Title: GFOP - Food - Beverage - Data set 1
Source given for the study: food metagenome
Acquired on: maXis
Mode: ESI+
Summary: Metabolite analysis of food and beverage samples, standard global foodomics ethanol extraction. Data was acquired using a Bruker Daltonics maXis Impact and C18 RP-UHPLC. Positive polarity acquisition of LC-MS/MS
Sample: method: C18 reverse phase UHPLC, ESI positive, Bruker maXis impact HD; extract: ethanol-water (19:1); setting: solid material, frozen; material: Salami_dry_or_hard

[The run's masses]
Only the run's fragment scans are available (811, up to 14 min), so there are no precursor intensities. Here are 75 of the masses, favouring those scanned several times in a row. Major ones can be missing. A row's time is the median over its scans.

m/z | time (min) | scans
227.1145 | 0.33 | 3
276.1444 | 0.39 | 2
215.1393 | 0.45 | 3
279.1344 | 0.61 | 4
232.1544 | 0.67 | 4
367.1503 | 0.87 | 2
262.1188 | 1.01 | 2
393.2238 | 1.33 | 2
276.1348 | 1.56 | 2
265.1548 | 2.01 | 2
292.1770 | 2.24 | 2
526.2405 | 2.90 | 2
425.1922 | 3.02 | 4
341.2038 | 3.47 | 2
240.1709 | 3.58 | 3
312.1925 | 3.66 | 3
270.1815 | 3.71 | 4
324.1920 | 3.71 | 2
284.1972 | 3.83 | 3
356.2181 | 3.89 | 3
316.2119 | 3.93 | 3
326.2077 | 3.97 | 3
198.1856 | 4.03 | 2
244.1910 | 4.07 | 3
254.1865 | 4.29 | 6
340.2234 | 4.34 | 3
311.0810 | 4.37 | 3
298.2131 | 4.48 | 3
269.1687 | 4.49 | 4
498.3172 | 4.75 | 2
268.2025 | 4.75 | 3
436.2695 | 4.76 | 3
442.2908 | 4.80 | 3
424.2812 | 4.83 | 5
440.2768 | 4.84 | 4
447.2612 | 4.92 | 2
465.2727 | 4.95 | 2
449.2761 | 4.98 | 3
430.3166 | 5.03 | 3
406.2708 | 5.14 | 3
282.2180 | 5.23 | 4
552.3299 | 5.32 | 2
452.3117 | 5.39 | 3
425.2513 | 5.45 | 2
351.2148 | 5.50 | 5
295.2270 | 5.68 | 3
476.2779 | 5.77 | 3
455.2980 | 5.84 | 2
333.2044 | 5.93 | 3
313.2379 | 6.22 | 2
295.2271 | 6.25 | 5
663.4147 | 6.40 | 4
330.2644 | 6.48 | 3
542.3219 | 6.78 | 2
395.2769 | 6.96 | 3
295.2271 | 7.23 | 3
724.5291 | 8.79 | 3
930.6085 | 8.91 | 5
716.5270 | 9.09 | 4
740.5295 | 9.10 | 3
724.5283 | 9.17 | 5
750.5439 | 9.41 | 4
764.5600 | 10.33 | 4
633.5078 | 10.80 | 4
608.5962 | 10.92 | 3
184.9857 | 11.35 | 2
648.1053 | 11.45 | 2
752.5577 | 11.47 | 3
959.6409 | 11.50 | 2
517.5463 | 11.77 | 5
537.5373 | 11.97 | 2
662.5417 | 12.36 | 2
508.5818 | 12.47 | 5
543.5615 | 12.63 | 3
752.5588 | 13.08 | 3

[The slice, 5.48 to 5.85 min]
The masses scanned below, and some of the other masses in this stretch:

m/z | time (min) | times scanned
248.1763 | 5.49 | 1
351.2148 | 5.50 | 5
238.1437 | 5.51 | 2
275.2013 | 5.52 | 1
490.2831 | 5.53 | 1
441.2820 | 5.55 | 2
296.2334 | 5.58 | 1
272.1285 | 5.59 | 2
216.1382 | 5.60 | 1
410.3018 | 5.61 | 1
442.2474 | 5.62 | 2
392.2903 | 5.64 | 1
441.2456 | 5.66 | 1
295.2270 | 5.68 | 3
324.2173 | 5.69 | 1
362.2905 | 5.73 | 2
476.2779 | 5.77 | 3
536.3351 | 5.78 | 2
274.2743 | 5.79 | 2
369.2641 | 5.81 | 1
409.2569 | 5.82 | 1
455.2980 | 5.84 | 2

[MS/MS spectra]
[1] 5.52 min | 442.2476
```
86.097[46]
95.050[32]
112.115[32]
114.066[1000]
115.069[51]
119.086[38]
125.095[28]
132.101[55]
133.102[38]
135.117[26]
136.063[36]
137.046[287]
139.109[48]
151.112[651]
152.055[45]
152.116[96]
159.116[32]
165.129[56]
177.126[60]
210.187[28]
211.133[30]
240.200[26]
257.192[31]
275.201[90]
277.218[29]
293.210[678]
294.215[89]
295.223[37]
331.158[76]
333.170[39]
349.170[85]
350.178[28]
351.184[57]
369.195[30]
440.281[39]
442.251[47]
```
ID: Low-mass fragments fit 151.112 C10H15O+, 137.046 C5H5N4O+, 114.066 C4H8N3O+.

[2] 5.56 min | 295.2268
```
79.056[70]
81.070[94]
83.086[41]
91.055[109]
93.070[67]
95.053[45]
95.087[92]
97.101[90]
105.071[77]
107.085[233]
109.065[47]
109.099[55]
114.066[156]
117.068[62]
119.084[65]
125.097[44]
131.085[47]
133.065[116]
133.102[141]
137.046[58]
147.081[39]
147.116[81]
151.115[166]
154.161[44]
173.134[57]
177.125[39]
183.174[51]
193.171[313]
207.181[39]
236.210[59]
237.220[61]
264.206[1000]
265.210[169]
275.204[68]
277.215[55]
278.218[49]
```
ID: The ion is C18H31O3+. A better scan would help confirm this.

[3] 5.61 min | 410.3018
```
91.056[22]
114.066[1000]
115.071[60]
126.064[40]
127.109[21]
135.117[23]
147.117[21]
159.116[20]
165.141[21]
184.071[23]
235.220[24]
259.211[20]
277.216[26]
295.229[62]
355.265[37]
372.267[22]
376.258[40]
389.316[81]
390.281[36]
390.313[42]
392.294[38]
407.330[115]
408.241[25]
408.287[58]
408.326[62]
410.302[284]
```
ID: Ranked ion formulas (unconfirmed): C22H40N3O4+ 0.60. Top candidate: [M+H]+ of C22H39N3O4. Low-mass fragments fit 114.066 C4H8N3O+.

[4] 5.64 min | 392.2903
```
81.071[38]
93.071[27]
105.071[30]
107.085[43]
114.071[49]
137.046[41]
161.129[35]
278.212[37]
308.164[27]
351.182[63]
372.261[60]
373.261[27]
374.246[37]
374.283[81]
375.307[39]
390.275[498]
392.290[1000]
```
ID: Ranked ion formulas (unconfirmed): C22H38N3O3+ 0.46. Low-mass fragments fit 161.129 C7H17N2O2+, 137.046 C5H5N4O+, 107.085 C8H11+.

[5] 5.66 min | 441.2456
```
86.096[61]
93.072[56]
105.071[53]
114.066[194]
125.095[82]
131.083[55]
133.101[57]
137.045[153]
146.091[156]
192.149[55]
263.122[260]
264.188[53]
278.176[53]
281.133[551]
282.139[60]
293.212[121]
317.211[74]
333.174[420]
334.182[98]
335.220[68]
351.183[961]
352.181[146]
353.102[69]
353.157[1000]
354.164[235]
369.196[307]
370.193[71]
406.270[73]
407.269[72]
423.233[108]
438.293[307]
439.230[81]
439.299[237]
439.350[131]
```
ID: Low-mass fragments fit 133.101 C10H13+, 114.066 C4H8N3O+.

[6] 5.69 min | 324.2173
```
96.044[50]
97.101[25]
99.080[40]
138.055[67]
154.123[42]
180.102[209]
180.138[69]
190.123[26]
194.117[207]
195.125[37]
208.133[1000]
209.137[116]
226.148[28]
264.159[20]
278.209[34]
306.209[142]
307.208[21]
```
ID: C18H30NO4+; most likely C18H29NO4 as [M+H]+. No structure assigned. Estimated probability 0.91.
Peak formulas, by exact mass:
96.044: C5H6NO+
99.080: C6H11O+
138.055: C7H8NO2+
154.123: C9H16NO+
180.102: C10H14NO2+
180.138: C11H18NO+
194.117: C11H16NO2+
208.133: C12H18NO2+

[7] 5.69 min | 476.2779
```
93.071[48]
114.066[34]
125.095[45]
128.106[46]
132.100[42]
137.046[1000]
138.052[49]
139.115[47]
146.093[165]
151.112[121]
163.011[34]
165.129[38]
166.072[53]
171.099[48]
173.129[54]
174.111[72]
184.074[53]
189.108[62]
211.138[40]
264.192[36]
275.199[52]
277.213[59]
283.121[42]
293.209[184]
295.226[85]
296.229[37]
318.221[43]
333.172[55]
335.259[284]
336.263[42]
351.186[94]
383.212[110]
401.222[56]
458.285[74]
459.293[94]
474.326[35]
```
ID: The ion is C23H43NO7P+. A better scan would help confirm this.

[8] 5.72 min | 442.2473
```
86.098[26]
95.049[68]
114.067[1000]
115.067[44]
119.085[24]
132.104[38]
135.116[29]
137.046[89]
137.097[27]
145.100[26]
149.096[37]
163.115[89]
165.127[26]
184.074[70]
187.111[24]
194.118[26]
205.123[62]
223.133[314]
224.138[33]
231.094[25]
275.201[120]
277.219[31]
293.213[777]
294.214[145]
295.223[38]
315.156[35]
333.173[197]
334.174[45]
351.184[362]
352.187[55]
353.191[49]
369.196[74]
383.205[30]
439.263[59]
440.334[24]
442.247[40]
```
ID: Precursor loses C3H9NO2 to 351.184. Low-mass fragments fit 137.046 C5H5N4O+, 114.067 C4H8N3O+, 95.049 C6H7O+.

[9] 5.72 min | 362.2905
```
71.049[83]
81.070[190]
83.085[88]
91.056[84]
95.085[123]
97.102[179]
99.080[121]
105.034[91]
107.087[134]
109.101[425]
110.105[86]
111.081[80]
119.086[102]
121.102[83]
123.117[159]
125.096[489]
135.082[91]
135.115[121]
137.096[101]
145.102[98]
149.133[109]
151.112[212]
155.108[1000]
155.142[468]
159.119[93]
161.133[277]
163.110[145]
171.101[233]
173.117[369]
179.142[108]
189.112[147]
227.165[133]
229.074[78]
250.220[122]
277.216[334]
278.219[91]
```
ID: Tentatively the lipid FA 19:1;O3 (C19H36O5, [M+NH4]+). Estimated probability 0.67.
Peak formulas, by exact mass:
71.049: C4H7O+
81.070: C6H9+
83.085: C6H11+
95.085: C7H11+
97.102: C7H13+
99.080: C6H11O+
105.034: C7H5O+
107.087: C8H11+
109.101: C8H13+
111.081: C7H11O+
119.086: C9H11+
121.102: C9H13+
123.117: C9H15+
125.096: C8H13O+
137.096: C9H13O+
145.102: C11H13+
149.133: C11H17+
151.112: C10H15O+
155.108: C9H15O2+
161.133: C12H17+
171.101: C9H15O3+
173.117: C9H17O3+
189.112: C9H17O4+
277.216: C18H29O2+

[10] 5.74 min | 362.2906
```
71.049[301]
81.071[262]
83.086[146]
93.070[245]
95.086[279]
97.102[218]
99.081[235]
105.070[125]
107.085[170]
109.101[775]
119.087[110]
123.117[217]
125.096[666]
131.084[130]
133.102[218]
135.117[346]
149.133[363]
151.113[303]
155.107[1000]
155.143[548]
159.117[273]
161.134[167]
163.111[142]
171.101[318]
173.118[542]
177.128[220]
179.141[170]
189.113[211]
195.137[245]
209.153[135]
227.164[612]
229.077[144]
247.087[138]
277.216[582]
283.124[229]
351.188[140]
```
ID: Tentatively the lipid FA 19:1;O3 (C19H36O5, [M+NH4]+). Estimated probability 0.68.
Peak formulas, by exact mass:
71.049: C4H7O+
81.071: C6H9+
83.086: C6H11+
93.070: C7H9+
95.086: C7H11+
97.102: C7H13+
99.081: C6H11O+
105.070: C8H9+
107.085: C8H11+
109.101: C8H13+
123.117: C9H15+
125.096: C8H13O+
133.102: C10H13+
135.117: C10H15+
149.133: C11H17+
155.107: C9H15O2+
155.143: C10H19O+
159.117: C12H15+
173.118: C9H17O3+
177.128: C12H17O+
189.113: C9H17O4+
277.216: C18H29O2+

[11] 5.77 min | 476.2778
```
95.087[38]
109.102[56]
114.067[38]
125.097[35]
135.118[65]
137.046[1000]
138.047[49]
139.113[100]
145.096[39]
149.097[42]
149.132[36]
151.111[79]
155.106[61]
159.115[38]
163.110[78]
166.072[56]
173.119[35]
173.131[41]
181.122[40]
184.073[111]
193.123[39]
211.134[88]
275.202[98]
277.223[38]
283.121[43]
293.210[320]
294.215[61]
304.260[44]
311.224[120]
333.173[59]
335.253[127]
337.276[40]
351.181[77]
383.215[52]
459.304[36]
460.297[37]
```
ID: The ion is C23H43NO7P+. A better scan would help confirm this.

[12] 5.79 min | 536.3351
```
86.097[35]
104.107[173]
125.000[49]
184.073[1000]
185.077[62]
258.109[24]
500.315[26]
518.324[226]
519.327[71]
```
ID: C26H51NO8P+; most likely C26H50NO8P as [M+H]+. No structure assigned. Estimated probability 0.81. Likely class: Glycerophospholipids.
Peak formulas, by exact mass:
104.107: C5H14NO+
125.000: C2H6O4P+
184.073: C5H15NO4P+
518.324: C26H49NO7P+

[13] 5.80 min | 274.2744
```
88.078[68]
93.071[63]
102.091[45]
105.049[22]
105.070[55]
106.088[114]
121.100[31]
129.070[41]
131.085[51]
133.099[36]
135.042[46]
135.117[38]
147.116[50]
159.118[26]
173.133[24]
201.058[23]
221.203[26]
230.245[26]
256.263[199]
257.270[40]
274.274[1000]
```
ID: The ion is C16H36NO2+.

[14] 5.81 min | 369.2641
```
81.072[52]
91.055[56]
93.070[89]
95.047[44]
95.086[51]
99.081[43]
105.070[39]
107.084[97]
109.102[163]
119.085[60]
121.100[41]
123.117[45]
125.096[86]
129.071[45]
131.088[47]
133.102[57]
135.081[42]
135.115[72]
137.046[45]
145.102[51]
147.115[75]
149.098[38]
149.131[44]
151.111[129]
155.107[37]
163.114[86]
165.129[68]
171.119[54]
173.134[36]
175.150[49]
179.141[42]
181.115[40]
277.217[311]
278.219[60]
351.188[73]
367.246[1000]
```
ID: Tentative composition C21H37O5+.

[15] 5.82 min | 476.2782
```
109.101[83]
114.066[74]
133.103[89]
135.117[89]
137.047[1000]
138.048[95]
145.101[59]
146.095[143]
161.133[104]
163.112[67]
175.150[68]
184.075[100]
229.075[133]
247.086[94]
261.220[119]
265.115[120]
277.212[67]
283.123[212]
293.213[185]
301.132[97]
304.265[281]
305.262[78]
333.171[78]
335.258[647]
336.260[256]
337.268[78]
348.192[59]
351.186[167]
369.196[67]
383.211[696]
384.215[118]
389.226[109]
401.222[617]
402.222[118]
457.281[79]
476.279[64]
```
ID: The ion is C23H43NO7P+. A better scan would help confirm this.

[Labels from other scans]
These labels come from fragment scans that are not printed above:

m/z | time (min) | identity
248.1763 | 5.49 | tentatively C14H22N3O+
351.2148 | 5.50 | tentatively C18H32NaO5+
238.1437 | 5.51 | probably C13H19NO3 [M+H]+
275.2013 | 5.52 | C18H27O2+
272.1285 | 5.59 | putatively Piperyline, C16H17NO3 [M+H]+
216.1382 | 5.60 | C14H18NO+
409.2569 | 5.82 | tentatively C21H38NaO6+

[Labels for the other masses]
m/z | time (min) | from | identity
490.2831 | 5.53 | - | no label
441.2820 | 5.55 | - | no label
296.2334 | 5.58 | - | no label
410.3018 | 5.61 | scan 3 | no label
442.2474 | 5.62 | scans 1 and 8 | no label
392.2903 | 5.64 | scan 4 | no label
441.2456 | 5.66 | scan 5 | no label
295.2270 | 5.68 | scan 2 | probably C18H31O3+
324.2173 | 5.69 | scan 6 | probably C18H29NO4 [M+H]+
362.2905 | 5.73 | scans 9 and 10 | tentatively FA 19:1;O3, C19H36O5 [M+NH4]+
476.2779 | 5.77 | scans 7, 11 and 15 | probably C23H43NO7P+
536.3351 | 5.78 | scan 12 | probably C26H50NO8P [M+H]+
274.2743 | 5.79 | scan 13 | probably C16H36NO2+
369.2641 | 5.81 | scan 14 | tentatively C21H37O5+
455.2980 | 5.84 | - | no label